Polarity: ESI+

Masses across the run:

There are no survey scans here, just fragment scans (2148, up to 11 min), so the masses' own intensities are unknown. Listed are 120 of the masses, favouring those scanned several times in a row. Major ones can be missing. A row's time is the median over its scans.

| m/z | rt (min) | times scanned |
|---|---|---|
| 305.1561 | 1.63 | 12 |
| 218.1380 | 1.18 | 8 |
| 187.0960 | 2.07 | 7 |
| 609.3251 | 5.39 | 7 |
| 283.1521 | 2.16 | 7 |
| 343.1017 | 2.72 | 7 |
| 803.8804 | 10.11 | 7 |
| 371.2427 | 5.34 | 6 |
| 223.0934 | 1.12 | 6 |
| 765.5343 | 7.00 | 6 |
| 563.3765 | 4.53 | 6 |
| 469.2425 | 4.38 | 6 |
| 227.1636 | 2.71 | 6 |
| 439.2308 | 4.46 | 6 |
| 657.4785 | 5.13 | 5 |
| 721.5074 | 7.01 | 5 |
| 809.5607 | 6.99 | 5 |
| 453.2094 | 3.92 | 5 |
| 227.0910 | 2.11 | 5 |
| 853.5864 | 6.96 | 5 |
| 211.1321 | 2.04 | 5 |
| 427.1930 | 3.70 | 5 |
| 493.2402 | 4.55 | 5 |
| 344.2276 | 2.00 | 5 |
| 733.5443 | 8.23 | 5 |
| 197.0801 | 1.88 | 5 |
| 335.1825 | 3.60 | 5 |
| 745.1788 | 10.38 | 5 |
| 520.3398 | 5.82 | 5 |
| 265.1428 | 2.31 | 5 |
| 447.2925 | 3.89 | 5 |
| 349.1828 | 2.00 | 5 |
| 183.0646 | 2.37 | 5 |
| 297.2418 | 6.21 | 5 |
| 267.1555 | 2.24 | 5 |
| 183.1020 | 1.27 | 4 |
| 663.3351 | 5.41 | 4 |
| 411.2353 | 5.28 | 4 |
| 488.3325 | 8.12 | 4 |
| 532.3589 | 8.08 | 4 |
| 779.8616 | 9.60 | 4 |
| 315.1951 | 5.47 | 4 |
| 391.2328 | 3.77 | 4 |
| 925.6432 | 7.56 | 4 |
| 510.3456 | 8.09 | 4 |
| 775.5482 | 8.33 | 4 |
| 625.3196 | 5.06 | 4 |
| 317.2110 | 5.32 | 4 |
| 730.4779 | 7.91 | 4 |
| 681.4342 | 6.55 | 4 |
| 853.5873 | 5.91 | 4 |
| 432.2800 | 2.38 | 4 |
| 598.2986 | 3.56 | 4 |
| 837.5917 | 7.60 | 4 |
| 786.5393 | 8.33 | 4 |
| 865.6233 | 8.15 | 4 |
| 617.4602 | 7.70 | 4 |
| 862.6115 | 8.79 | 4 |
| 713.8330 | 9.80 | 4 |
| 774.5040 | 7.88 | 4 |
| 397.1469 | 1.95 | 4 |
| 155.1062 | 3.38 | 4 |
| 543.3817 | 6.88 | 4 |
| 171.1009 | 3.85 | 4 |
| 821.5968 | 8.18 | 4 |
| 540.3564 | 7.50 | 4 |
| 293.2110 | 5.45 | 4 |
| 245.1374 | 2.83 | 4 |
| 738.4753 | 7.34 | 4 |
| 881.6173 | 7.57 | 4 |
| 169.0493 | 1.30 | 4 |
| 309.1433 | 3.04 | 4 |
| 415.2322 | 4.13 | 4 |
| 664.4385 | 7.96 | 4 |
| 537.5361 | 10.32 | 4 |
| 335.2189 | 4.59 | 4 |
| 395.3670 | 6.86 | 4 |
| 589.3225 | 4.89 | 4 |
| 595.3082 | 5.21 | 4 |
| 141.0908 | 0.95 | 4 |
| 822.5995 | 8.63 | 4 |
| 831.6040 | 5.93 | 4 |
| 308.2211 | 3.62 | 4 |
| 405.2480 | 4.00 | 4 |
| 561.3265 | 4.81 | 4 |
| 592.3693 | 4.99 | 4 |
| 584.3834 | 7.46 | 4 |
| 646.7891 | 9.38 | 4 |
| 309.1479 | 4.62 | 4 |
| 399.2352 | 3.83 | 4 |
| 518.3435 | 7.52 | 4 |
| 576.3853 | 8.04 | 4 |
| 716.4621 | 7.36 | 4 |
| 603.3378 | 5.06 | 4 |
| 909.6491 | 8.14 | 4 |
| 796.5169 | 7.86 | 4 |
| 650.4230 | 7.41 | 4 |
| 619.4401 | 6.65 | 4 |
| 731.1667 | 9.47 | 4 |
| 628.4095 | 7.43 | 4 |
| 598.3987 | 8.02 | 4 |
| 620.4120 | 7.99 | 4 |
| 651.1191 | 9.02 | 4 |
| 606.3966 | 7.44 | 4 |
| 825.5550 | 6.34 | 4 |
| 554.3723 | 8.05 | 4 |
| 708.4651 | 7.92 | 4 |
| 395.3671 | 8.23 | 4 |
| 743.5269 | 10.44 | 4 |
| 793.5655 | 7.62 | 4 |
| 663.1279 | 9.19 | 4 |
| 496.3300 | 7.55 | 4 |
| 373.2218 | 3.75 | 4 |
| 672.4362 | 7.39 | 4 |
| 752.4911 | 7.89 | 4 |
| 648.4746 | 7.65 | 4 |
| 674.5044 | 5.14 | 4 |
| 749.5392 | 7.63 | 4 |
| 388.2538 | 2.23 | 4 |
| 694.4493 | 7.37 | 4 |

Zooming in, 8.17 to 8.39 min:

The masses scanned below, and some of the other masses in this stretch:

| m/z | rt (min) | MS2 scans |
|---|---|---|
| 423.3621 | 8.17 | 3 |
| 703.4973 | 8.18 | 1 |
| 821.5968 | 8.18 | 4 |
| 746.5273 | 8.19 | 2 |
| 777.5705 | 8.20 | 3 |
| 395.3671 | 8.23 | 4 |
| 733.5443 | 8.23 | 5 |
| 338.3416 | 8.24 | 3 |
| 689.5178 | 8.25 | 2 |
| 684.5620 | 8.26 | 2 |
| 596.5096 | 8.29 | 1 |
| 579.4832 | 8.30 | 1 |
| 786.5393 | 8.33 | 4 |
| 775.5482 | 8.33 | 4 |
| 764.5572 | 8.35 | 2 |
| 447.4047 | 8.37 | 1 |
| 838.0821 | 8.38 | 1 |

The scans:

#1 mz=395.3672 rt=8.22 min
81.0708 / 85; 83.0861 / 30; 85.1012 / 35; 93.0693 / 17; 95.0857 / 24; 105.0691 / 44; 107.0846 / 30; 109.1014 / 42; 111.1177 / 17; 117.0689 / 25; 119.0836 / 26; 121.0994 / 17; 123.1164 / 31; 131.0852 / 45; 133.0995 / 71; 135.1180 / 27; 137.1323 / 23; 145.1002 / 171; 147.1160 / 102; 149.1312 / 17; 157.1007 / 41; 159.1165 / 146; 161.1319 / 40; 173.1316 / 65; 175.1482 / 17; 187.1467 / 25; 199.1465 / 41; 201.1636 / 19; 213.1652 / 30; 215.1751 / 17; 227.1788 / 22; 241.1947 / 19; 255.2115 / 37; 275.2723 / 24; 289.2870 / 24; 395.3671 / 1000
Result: Tentative composition C29H47+. Class: Steroids and steroid derivatives.
Possible structures (probability): Ikshusterol, CCC(CCC(C)C1CCC2C3C(O)C=C4CC(O)CCC4(C)C3CCC12C)C(C)C as [M+H-2H2O]+ 0.19; Stigmast-4-ene-3,6-diol, CCC(CCC(C)C1CCC2C3CC(O)C4=CC(O)CCC4(C)C3CCC12C)C(C)C as [M+H-2H2O]+ 0.04; CCC(CCC(C)C1CCC2C3C=CC4=CC=CCC4(C)C3CCC12C)C(C)C as [M+H]+ 0.04; other 0.73
Peaks: 83.0861 C6H11+; 85.1012 C6H13+; 93.0693 C7H9+; 95.0857 C7H11+; 105.0691 C8H9+; 107.0846 C8H11+; 109.1014 C8H13+; 117.0689 C9H9+; 123.1164 C9H15+; 131.0852 C10H11+; 137.1323 C10H17+; 145.1002 C11H13+; 147.1160 C11H15+; 149.1312 C11H17+; 157.1007 C12H13+; 159.1165 C12H15+; 161.1319 C12H17+; 173.1316 C13H17+; 175.1482 C13H19+; 187.1467 C14H19+; 199.1465 C15H19+; 201.1636 C15H21+; 227.1788 C17H23+; 241.1947 C18H25+; 275.2723 C20H35+; 289.2870 C21H37+; 395.3671 C29H47+ precursor

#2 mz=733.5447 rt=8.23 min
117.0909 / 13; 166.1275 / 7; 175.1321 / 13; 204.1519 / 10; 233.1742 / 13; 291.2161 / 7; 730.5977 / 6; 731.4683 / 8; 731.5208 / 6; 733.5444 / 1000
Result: Tentatively CCCCCCCCCCCCCCCCCCOCCOCCOCCOCCOCCOCCOCCOCCOCCOCCO or a related isomer (C38H78O11, [M+Na]+). Class: Organooxygen compounds. Another ion of the same compound would help confirm this.
Peaks: 117.0909 C6H13O2+; 175.1321 C9H19O3+; 233.1742 C12H25O4+; 291.2161 C15H31O5+; 733.5444 C38H78NaO11+ precursor

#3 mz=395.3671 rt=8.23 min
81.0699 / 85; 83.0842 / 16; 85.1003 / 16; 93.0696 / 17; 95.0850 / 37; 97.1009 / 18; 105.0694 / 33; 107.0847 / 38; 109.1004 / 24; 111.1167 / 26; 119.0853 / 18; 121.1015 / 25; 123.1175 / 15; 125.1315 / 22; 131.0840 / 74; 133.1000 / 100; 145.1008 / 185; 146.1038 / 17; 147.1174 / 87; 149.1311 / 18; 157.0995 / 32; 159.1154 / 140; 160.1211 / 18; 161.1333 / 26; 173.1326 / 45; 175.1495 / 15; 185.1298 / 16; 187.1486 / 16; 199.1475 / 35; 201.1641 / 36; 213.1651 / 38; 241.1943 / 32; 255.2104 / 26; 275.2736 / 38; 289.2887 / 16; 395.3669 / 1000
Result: Tentative composition C29H47+. Class: Steroids and steroid derivatives.
Possible structures (probability): Ikshusterol, CCC(CCC(C)C1CCC2C3C(O)C=C4CC(O)CCC4(C)C3CCC12C)C(C)C as [M+H-2H2O]+ 0.19; Stigmast-4-ene-3,6-diol, CCC(CCC(C)C1CCC2C3CC(O)C4=CC(O)CCC4(C)C3CCC12C)C(C)C as [M+H-2H2O]+ 0.04; CCC(CCC(C)C1CCC2C3C=CC4=CC=CCC4(C)C3CCC12C)C(C)C as [M+H]+ 0.04; other 0.73
Peaks: 81.0699 C6H9+; 85.1003 C6H13+; 93.0696 C7H9+; 95.0850 C7H11+; 97.1009 C7H13+; 105.0694 C8H9+; 107.0847 C8H11+; 109.1004 C8H13+; 111.1167 C8H15+; 119.0853 C9H11+; 121.1015 C9H13+; 125.1315 C9H17+; 133.1000 C10H13+; 145.1008 C11H13+; 147.1174 C11H15+; 149.1311 C11H17+; 159.1154 C12H15+; 173.1326 C13H17+; 199.1475 C15H19+; 201.1641 C15H21+; 241.1943 C18H25+; 255.2104 C19H27+; 275.2736 C20H35+; 289.2887 C21H37+; 395.3669 C29H47+ precursor

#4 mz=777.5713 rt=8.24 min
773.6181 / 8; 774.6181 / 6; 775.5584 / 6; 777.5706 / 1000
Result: Tentative composition C40H82NaO12+. Another ion of the same compound would help confirm this.

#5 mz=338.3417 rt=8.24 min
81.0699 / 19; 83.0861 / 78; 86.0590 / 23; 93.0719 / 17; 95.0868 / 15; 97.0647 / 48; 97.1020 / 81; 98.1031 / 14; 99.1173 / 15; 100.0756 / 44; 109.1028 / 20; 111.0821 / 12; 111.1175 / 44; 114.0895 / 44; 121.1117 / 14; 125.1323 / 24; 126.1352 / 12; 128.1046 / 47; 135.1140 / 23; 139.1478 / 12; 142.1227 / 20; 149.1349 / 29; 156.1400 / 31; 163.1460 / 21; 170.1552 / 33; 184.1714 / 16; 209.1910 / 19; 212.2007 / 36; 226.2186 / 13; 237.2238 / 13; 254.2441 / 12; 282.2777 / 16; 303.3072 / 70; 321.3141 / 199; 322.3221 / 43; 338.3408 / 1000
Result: Likely the lipid FA 22:1 amide (C22H43NO, [M+H]+). A better scan would help confirm this.
Peaks: 81.0699 C6H9+; 83.0861 C6H11+; 86.0590 C4H8NO+; 97.0647 C6H9O+; 99.1173 C7H15+; 100.0756 C5H10NO+; 111.1175 C8H15+; 125.1323 C9H17+; 139.1478 C10H19+; 142.1227 C8H16NO+; 212.2007 C13H26NO+; 282.2777 C18H36NO+ loss of C4H8; 321.3141 C22H41O+ loss of NH3; 338.3408 C22H44NO+ precursor

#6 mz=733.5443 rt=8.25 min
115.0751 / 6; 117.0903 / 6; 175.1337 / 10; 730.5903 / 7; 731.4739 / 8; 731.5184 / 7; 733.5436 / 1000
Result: The ion is C38H78NaO11+. Another ion of the same compound would help confirm this.

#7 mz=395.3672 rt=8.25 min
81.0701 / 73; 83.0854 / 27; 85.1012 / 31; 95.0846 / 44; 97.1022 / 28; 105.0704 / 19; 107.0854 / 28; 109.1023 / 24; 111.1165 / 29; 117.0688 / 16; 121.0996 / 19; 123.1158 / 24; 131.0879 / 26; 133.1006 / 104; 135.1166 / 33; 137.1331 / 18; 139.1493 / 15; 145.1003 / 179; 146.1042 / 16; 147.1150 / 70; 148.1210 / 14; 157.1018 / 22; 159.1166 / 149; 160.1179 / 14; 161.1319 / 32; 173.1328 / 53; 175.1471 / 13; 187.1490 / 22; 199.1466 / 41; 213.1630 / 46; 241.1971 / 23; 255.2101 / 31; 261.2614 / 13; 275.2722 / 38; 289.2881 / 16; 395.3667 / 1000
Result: Tentative composition C29H47+. Class: Steroids and steroid derivatives.
Possible structures (probability): Ikshusterol, CCC(CCC(C)C1CCC2C3C(O)C=C4CC(O)CCC4(C)C3CCC12C)C(C)C as [M+H-2H2O]+ 0.19; Stigmast-4-ene-3,6-diol, CCC(CCC(C)C1CCC2C3CC(O)C4=CC(O)CCC4(C)C3CCC12C)C(C)C as [M+H-2H2O]+ 0.04; CCC(CCC(C)C1CCC2C3C=CC4=CC=CCC4(C)C3CCC12C)C(C)C as [M+H]+ 0.04; other 0.73
Peaks: 81.0701 C6H9+; 83.0854 C6H11+; 85.1012 C6H13+; 95.0846 C7H11+; 105.0704 C8H9+; 107.0854 C8H11+; 111.1165 C8H15+; 117.0688 C9H9+; 123.1158 C9H15+; 133.1006 C10H13+; 135.1166 C10H15+; 145.1003 C11H13+; 159.1166 C12H15+; 161.1319 C12H17+; 173.1328 C13H17+; 175.1471 C13H19+; 199.1466 C15H19+; 213.1630 C16H21+; 255.2101 C19H27+; 275.2722 C20H35+; 289.2881 C21H37+; 395.3667 C29H47+ precursor

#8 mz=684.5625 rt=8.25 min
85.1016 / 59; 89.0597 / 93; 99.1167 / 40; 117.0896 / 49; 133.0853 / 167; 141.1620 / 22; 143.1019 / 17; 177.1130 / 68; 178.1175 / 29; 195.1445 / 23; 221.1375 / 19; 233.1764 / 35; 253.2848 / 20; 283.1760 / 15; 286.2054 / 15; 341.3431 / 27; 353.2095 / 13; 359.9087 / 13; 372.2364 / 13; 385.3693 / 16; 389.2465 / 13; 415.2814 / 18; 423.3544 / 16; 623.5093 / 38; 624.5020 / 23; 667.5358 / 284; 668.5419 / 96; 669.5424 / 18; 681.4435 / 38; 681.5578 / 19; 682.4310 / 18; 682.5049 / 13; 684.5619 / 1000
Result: Tentatively CCCCCCCCCCCCCCCCCCOCCOCCOCCOCCOCCOCCOCCOCCOCCO or a related isomer (C36H74O10, [M+NH4]+). Class: Organooxygen compounds.
Possible structures for C36H74O10 [M+NH4]+ (probability): CCCCCCCCCCCCCCCCCCOCCOCCOCCOCCOCCOCCOCCOCCOCCO 0.41; other 0.59
Peaks: 85.1016 C6H13+; 99.1167 C7H15+; 233.1764 C15H23NO+•; 372.2364 C19H34NO6+; 623.5093 C34H71O9+ loss of C2H7NO; 624.5020 C33H70NO9+ loss of C3H8O; 667.5358 C36H75O10+ loss of NH3; 684.5619 C36H78NO10+ precursor

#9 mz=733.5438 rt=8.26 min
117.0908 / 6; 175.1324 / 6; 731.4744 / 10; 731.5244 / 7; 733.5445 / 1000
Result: Tentative composition C38H78NaO11+. Another ion of the same compound would help confirm this.

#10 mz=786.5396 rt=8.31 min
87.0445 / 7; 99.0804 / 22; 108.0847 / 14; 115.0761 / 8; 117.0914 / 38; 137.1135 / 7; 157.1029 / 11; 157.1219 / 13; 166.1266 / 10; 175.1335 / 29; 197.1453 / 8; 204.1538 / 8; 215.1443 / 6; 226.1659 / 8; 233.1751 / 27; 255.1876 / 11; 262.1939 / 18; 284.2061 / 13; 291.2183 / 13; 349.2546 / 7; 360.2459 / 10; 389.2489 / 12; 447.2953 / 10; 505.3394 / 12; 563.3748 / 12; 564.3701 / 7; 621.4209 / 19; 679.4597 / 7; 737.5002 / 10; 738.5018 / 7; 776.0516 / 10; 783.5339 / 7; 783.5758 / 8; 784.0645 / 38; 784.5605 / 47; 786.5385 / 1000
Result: Tentative composition C46H77NO7P+. A better scan would help confirm this.

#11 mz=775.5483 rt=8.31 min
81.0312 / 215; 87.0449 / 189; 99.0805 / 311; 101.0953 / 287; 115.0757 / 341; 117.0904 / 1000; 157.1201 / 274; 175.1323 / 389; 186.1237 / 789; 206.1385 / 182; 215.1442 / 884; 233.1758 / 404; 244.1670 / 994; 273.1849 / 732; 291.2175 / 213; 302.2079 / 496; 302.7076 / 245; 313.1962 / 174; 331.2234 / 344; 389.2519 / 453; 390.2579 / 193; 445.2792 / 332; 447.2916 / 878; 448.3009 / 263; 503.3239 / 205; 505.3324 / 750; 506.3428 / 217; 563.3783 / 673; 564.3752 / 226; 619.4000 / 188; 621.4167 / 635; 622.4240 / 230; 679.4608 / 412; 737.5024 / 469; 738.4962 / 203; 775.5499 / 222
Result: Fragments with one fitting formula: 115.0757 C6H11O2+, 99.0805 C6H11O+.

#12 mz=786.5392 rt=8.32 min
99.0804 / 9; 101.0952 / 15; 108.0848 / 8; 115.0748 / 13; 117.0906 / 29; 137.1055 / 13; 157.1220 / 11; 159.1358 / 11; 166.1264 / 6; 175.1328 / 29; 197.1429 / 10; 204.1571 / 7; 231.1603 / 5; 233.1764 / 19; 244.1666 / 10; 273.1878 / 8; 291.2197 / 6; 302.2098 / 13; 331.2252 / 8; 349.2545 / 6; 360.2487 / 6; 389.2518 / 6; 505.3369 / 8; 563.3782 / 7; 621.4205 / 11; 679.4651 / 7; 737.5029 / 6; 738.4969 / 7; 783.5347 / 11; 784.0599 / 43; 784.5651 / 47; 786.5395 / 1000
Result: Tentative composition C46H77NO7P+. A better scan would help confirm this.

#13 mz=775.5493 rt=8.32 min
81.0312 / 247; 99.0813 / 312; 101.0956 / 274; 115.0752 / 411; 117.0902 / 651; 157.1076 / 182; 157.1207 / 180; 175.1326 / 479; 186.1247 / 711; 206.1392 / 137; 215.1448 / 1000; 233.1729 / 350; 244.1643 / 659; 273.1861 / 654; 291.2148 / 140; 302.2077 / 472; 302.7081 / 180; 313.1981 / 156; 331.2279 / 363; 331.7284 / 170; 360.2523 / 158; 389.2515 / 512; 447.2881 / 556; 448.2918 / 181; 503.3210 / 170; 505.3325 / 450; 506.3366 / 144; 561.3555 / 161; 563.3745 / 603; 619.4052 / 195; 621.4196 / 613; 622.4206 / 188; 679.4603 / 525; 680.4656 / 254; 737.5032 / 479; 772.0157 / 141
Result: Fragments with one fitting formula: 157.1076 C6H13N4O+, 115.0752 C6H11O2+, 101.0956 C6H13O+.

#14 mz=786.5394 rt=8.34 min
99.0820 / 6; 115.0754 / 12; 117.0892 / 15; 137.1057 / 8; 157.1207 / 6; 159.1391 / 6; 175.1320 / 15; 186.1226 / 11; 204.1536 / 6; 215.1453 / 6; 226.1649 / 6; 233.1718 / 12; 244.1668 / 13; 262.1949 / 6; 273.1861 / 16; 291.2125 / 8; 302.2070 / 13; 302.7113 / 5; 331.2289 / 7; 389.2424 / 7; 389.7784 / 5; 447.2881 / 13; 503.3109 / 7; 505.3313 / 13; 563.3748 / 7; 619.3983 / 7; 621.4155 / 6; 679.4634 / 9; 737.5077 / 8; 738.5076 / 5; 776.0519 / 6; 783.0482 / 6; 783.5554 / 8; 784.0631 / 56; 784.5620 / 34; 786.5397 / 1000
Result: Tentative composition C46H77NO7P+. A better scan would help confirm this.

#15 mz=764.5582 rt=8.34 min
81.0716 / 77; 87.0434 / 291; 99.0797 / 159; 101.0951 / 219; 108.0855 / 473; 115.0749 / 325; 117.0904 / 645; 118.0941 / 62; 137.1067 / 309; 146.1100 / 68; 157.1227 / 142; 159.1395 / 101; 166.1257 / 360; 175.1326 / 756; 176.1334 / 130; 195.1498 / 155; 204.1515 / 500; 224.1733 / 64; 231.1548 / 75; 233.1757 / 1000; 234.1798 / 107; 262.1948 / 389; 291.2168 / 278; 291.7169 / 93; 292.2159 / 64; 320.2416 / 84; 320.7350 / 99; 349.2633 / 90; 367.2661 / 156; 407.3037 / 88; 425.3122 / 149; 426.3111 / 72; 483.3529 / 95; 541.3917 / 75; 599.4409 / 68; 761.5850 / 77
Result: A weak lead: PC O-36:6, C44H78NO7P, [M+H]+. A better scan would help confirm this.
Peaks: 87.0434 C4H7O2+; 99.0797 C6H11O+; 101.0951 C6H13O+; 115.0749 C6H11O2+; 117.0904 C6H13O2+; 157.1227 C9H17O2+; 175.1326 C9H19O3+; 233.1757 C15H23NO+•; 426.3111 C24H45NO3P+; 599.4409 C34H64O6P+

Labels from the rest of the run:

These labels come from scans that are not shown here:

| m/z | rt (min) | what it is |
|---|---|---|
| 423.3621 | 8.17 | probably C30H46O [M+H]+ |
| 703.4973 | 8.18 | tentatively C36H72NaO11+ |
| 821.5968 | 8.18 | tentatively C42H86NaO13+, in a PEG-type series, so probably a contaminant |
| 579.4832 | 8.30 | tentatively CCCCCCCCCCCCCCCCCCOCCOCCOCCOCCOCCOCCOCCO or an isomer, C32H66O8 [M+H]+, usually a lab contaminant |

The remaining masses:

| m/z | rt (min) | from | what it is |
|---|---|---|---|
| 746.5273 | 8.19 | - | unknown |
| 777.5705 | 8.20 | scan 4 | tentatively C40H82NaO12+, in a PEG-type series, so probably a contaminant |
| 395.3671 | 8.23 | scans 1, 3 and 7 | tentatively C29H47+ |
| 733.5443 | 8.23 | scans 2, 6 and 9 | tentatively CCCCCCCCCCCCCCCCCCOCCOCCOCCOCCOCCOCCOCCOCCOCCOCCO or an isomer, C38H78O11 [M+Na]+, usually a lab contaminant |
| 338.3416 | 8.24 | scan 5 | likely FA 22:1 amide, C22H43NO [M+H]+, usually a lab contaminant |
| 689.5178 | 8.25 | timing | probably [M+Na]+ of the molecule that gives 684.5620 (C36H74O10), usually a lab contaminant |
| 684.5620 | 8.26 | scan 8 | tentatively CCCCCCCCCCCCCCCCCCOCCOCCOCCOCCOCCOCCOCCOCCOCCO or an isomer, C36H74O10 [M+NH4]+, usually a lab contaminant |
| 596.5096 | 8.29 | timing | probably [M+NH4]+ of the molecule that gives 579.4832 (tentatively CCCCCCCCCCCCCCCCCCOCCOCCOCCOCCOCCOCCOCCO or an isomer), usually a lab contaminant |
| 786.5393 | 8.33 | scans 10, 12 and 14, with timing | tentatively C46H77NO7P+, though it may just be [M+Na]+ of the molecule that gives 764.5572 (tentatively PC O-36:6) |
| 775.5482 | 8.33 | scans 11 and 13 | unknown |
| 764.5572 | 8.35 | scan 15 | tentatively PC O-36:6, C44H78NO7P [M+H]+ |
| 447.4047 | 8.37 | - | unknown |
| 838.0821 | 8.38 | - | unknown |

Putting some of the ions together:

- At 8.26 min, 2 masses probably come from one molecule, tentatively CCCCCCCCCCCCCCCCCCOCCOCCOCCOCCOCCOCCOCCOCCOCCO or an isomer (C36H74O10), usually a lab contaminant: 684.5620 [M+NH4]+ and 689.5178 [M+Na]+.
- At 8.30 min, 2 masses probably come from one molecule, tentatively CCCCCCCCCCCCCCCCCCOCCOCCOCCOCCOCCOCCOCCO or an isomer (C32H66O8), usually a lab contaminant: 579.4832 [M+H]+ and 596.5096 [M+NH4]+.